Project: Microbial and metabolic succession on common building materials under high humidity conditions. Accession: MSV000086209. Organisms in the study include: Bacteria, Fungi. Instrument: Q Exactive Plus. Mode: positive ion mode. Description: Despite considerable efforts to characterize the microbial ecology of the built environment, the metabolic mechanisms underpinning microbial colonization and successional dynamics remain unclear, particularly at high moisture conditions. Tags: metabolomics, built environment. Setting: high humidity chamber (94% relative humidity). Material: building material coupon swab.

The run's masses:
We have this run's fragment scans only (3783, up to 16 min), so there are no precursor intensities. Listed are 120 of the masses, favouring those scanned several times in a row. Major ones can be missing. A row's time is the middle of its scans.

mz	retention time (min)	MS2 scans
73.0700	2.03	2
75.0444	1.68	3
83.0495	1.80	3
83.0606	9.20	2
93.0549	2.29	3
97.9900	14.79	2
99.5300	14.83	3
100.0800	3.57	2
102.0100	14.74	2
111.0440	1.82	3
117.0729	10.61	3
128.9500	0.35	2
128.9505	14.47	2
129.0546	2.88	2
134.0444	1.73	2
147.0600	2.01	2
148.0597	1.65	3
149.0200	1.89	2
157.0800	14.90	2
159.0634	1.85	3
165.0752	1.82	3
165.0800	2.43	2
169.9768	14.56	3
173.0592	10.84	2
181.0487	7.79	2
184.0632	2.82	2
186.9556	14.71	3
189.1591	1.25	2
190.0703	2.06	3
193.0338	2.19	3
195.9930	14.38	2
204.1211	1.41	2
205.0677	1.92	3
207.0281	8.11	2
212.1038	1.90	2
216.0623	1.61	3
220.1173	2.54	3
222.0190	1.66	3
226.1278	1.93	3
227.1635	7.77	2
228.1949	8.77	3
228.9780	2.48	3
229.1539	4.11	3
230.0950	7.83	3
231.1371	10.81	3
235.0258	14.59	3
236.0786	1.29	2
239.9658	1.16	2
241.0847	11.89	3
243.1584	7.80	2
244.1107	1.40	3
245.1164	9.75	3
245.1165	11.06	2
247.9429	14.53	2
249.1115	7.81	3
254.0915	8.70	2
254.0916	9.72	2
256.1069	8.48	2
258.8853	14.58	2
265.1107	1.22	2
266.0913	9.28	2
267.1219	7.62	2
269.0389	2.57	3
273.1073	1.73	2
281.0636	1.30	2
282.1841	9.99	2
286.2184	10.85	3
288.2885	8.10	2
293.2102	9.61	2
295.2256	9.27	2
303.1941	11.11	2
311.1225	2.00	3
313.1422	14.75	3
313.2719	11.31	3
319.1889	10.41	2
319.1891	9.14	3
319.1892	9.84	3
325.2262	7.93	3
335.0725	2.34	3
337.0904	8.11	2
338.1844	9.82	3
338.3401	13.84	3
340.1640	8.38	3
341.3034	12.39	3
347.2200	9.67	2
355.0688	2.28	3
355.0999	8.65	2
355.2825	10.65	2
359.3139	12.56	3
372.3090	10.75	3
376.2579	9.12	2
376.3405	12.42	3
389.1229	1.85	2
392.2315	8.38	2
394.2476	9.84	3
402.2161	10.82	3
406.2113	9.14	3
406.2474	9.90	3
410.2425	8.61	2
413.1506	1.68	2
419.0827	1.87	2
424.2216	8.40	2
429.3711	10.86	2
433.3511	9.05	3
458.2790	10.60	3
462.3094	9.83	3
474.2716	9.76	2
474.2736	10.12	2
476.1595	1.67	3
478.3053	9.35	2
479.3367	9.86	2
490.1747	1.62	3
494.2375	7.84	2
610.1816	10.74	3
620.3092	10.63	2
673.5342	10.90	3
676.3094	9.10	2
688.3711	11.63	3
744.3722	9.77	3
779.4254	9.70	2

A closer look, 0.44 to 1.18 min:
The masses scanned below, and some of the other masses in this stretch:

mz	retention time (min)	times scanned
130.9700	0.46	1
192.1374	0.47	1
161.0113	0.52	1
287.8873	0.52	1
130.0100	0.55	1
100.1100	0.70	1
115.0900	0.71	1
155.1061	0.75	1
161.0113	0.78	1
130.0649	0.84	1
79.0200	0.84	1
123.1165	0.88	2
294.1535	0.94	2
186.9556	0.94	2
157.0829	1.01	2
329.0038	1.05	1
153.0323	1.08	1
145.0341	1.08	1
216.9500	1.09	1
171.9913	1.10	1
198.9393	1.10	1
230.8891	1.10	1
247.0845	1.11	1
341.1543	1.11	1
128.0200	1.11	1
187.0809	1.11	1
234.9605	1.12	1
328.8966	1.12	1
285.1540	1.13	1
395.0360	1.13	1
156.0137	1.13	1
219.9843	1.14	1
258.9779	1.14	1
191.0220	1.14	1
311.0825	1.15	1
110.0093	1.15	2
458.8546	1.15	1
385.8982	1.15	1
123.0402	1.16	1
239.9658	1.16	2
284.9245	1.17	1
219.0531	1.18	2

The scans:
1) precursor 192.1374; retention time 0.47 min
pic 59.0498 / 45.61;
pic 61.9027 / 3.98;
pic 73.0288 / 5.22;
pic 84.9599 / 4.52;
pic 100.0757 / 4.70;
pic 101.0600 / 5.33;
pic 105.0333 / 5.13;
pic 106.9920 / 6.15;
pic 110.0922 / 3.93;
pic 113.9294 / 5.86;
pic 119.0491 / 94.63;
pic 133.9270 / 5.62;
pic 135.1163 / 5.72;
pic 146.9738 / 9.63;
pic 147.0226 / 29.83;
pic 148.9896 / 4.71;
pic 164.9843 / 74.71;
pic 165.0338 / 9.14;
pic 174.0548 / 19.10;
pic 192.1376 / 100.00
Ion formula C12H18NO+; adduct and structure open. (p = 0.98). Likely class: Benzene and substituted derivatives.
Peaks: m/z 59.0498 C3H7O+; m/z 100.0757 C5H10NO+; m/z 105.0333 C7H5O+; m/z 119.0491 C8H7O+; m/z 135.1163 C10H15+; m/z 192.1376 C12H18NO+ precursor

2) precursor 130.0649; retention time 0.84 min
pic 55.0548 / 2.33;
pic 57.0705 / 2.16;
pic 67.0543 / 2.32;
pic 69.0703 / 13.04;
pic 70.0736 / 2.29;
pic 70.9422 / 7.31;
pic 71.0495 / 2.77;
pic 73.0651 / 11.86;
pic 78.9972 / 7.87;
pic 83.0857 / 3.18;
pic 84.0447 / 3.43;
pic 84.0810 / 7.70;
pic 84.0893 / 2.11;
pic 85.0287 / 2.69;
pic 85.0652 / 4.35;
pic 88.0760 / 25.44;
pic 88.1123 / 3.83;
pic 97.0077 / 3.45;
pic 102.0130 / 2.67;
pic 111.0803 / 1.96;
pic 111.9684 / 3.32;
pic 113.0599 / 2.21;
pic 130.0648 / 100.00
Tentative composition C9H8N+. This spectrum alone may not be enough to confirm it.

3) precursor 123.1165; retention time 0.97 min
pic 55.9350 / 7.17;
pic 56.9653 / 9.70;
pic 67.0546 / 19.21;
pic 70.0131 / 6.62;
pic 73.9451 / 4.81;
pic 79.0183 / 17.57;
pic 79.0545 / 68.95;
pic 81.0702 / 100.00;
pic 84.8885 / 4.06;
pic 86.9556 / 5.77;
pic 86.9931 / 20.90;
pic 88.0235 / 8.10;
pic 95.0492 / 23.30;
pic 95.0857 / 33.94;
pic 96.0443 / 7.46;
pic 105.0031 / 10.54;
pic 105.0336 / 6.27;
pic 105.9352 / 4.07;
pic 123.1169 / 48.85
Ion formula C9H15+; adduct and structure open. Possibly formed in the source. (p = 0.91).
Peaks: m/z 67.0546 C5H7+; m/z 79.0545 C6H7+; m/z 81.0702 C6H9+; m/z 95.0857 C7H11+; m/z 123.1169 C9H15+ precursor

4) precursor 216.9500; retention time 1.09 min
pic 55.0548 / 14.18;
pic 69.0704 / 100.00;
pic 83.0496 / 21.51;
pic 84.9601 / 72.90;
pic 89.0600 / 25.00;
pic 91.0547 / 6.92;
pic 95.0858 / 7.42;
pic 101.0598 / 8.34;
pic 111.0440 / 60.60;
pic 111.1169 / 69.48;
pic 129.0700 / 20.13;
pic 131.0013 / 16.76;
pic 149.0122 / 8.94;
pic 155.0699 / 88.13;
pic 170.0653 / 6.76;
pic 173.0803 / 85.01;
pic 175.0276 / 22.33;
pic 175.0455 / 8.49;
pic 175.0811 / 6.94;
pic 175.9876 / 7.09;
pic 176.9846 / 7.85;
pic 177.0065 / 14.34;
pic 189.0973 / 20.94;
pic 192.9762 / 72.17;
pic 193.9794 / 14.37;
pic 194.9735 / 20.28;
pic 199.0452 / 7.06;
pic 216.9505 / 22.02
Unassigned.

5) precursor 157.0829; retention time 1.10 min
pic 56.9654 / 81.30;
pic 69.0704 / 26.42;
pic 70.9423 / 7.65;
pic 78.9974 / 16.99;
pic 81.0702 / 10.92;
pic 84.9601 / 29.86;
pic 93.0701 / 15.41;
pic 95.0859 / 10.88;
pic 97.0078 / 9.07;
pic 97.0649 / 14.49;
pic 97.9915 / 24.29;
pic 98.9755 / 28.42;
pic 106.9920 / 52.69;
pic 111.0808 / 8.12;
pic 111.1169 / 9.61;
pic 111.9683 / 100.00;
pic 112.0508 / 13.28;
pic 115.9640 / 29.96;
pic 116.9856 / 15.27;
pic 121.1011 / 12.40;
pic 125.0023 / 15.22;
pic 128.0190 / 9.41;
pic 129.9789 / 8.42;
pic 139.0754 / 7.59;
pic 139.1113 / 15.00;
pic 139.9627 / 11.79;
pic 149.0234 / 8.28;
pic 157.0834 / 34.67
Tentative composition C6H14NaO3+. This scan alone may not settle the call. Much of the strong signal is not assigned to this ion.

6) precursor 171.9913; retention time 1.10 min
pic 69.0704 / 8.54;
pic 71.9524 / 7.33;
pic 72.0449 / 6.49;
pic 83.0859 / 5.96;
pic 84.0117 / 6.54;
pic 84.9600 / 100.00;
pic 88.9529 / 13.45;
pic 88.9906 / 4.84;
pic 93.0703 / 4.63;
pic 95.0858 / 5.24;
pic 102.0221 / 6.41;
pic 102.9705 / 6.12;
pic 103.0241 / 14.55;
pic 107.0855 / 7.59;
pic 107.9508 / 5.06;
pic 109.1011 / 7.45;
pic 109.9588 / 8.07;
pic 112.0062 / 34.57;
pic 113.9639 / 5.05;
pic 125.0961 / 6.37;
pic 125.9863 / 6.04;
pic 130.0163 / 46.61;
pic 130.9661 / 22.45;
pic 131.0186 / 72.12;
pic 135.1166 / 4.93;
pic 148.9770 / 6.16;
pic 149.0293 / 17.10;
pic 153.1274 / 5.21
Reads as inorganic or metal-containing ion. This scan alone may not settle the call. (p = 0.78)

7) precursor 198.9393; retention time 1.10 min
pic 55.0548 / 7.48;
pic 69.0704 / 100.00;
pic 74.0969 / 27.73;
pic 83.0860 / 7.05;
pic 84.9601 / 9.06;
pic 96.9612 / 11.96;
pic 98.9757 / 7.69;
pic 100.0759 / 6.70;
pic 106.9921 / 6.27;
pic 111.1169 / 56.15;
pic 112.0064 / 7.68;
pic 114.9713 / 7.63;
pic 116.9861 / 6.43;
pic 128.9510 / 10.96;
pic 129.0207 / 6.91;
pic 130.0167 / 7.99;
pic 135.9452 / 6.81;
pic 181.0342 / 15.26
Unassigned.

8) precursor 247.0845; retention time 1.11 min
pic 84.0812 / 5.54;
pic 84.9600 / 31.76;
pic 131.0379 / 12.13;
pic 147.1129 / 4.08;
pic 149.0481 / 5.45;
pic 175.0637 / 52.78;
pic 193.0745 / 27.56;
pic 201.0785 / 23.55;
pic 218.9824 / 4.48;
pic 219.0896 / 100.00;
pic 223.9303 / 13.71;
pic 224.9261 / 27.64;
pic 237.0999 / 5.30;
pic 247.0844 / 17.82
Likely calcium adduct ion: CaC9H19O5+. (p = 0.56)

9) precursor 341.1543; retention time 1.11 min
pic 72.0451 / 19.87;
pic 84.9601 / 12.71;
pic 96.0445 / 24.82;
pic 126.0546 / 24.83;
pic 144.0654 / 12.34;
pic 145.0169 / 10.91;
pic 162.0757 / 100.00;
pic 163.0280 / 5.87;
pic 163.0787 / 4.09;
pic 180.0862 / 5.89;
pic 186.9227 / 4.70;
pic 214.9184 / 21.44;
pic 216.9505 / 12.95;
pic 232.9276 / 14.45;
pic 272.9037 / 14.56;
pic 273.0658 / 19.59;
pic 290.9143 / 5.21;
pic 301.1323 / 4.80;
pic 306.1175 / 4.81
C12H25N2O9+; most likely C12H24N2O9 as [M+H]+. No structure assigned. (p = 0.98).
Peaks: m/z 72.0451 C3H6NO+; m/z 96.0445 C5H6NO+; m/z 126.0546 C6H8NO2+; m/z 144.0654 C6H10NO3+; m/z 162.0757 C6H12NO4+; m/z 180.0862 C6H14NO5+; m/z 306.1175 C12H20NO8+
Chance of each structure for C12H24N2O9 [M+H]+: Glycan Chitobiose, NC1C(OC2C(CO)OC(O)C(N)C2O)OC(CO)C(O)C1O (0.13); lactosediamine, NC(C=O)C(O)C(OC1OC(CO)C(O)C(O)C1N)C(O)CO (0.11); beta-GlcpN-(1->3)-GlcpN, NC1C(OC2C(N)C(O)OC(CO)C2O)OC(CO)C(O)C1O (0.08); something else (0.68)

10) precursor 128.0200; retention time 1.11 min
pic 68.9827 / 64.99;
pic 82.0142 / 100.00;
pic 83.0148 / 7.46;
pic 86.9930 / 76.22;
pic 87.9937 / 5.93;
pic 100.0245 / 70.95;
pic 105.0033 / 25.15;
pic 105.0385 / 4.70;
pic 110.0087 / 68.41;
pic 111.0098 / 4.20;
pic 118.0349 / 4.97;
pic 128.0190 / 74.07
Likely magnesium adduct ion: MgC3H6NO3+. (p = 0.56)

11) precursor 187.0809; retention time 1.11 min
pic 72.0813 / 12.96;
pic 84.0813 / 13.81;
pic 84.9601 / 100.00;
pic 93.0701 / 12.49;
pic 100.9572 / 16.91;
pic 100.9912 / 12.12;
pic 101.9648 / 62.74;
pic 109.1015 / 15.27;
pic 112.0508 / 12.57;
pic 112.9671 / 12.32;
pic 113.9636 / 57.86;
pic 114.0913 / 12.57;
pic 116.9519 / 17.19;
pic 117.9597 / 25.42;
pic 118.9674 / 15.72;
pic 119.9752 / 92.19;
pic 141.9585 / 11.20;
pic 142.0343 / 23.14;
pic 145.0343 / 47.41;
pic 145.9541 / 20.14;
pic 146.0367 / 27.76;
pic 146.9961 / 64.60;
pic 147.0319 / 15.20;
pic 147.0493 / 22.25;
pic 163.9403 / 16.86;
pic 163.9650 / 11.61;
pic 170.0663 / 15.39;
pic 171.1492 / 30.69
Precursor loses C3H6 to 145.0343. Small ions: 109.1015 C8H13+, 93.0701 C7H9+.

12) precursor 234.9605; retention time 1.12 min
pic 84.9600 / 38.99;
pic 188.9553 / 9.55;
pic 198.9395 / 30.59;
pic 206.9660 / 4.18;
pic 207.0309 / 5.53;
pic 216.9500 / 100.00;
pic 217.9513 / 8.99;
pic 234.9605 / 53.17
Reads as inorganic or metal-containing ion. (p = 0.80)

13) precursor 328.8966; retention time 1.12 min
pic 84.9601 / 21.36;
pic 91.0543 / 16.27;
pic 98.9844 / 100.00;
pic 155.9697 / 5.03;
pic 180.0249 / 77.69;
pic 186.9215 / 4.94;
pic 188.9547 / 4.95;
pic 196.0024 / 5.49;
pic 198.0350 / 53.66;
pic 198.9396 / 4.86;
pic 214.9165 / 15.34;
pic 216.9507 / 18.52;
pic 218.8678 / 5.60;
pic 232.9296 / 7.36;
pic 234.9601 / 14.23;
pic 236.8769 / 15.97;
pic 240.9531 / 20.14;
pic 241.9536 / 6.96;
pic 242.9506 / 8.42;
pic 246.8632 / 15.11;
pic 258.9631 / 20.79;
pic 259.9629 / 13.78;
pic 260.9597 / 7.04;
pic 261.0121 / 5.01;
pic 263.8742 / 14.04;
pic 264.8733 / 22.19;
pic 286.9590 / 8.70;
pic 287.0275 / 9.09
Reads as inorganic or metal-containing ion. This scan alone may not settle the call. (p = 0.78)

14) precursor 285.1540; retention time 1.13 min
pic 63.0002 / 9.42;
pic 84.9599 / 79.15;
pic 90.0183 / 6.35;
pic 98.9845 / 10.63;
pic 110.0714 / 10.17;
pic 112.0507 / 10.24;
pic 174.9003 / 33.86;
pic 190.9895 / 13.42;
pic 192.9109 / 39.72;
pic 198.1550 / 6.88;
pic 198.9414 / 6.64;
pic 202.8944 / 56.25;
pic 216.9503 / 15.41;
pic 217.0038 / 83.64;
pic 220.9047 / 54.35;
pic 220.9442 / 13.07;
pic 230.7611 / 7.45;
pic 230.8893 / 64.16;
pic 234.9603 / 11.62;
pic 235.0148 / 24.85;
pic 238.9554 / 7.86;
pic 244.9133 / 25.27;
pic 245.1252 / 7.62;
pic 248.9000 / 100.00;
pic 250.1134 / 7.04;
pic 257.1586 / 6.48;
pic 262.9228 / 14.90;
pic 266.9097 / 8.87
Reads as inorganic or metal-containing ion. (p = 0.80)

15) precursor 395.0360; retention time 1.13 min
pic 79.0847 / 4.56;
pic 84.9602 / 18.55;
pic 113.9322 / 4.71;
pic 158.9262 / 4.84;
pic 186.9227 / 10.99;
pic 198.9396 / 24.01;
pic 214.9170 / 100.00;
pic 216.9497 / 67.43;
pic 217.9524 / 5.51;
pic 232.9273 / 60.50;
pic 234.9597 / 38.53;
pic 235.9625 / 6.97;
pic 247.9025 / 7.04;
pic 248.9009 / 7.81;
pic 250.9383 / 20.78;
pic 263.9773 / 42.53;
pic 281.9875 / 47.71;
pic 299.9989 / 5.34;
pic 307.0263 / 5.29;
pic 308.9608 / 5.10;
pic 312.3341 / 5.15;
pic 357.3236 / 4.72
Reads as inorganic or metal-containing ion. (p = 0.80)

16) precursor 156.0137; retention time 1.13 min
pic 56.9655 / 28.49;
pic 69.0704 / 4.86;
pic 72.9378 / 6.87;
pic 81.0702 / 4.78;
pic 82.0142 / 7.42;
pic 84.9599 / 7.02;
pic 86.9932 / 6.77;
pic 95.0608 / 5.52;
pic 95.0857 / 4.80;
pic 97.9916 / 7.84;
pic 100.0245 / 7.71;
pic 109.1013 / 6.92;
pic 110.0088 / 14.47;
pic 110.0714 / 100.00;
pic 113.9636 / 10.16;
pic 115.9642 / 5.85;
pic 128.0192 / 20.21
Reads as inorganic or metal-containing ion. This scan alone may not settle the call. (p = 0.77)

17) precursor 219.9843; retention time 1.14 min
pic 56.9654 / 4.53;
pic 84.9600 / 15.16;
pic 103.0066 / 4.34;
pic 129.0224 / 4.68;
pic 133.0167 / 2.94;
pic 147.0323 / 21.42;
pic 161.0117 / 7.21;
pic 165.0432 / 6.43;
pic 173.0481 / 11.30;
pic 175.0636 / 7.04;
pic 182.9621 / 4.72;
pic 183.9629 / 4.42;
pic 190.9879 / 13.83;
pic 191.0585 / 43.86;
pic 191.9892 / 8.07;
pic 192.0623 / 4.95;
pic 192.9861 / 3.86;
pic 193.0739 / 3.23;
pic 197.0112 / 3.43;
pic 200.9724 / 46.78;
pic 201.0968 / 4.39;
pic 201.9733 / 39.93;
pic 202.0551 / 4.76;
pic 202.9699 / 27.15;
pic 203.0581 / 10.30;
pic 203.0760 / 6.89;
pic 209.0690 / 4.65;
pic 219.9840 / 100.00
Likely iron adduct ion: FeC6H12O3S+. (p = 0.62)

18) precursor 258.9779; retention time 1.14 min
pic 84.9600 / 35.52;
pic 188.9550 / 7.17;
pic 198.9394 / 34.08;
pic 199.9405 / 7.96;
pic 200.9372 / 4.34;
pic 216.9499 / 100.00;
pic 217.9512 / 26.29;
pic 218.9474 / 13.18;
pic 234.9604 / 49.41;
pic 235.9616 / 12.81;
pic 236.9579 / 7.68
Reads as inorganic or metal-containing ion. (p = 0.80)

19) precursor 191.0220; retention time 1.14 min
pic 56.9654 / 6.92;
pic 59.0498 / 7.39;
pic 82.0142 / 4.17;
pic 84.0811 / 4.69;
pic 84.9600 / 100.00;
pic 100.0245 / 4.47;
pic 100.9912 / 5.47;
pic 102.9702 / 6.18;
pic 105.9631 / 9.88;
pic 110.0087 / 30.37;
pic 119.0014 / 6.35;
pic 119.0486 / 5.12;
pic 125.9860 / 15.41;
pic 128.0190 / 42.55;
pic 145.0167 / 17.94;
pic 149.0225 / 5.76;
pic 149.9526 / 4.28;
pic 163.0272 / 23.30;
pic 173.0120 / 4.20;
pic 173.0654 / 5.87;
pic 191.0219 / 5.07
Likely calcium adduct ion: CaC5H11O5+. (p = 0.63)

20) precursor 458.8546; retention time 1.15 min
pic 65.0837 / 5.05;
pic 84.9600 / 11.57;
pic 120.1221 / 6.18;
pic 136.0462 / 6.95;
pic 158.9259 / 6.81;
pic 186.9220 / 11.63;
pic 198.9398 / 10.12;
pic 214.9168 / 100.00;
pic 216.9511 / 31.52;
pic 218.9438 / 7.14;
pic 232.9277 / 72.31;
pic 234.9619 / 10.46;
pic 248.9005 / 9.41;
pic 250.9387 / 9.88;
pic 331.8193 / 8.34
Reads as inorganic or metal-containing ion. (p = 0.80)

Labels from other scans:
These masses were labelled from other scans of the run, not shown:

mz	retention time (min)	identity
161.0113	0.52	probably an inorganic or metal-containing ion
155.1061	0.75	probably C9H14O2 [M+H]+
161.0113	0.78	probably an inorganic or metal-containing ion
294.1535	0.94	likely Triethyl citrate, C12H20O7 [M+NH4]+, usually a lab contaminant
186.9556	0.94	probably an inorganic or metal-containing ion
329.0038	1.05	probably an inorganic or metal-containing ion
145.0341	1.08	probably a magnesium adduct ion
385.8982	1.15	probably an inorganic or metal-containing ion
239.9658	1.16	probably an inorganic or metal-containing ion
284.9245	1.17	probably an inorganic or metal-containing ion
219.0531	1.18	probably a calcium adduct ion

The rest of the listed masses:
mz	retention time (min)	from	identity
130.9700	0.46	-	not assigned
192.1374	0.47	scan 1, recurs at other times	C12H18NO+ (perhaps background, or a peak's tail)
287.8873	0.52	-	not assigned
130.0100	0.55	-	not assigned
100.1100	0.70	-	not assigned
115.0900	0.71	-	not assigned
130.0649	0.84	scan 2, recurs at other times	tentatively C9H8N+ (perhaps background, or a peak's tail)
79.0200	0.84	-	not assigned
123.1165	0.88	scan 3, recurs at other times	probably C9H15+ (perhaps background, or a peak's tail)
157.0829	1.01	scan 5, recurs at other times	tentatively C6H14NaO3+ (the spectrum may be mixed) (perhaps background, or a peak's tail)
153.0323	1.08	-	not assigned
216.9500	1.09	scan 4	not assigned
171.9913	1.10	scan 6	probably an inorganic or metal-containing ion
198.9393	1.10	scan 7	not assigned
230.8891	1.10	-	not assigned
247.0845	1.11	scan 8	probably a calcium adduct ion
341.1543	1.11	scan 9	probably C12H24N2O9 [M+H]+
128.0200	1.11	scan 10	probably a magnesium adduct ion
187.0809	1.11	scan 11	not assigned
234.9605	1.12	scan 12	probably an inorganic or metal-containing ion
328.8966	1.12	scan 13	probably an inorganic or metal-containing ion
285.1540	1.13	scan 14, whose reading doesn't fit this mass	not assigned
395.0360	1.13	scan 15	probably an inorganic or metal-containing ion
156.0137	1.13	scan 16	probably an inorganic or metal-containing ion
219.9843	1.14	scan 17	probably an iron adduct ion
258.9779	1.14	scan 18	probably an inorganic or metal-containing ion
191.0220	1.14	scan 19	probably a calcium adduct ion
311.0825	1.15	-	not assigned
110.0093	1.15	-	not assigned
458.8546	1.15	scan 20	probably an inorganic or metal-containing ion
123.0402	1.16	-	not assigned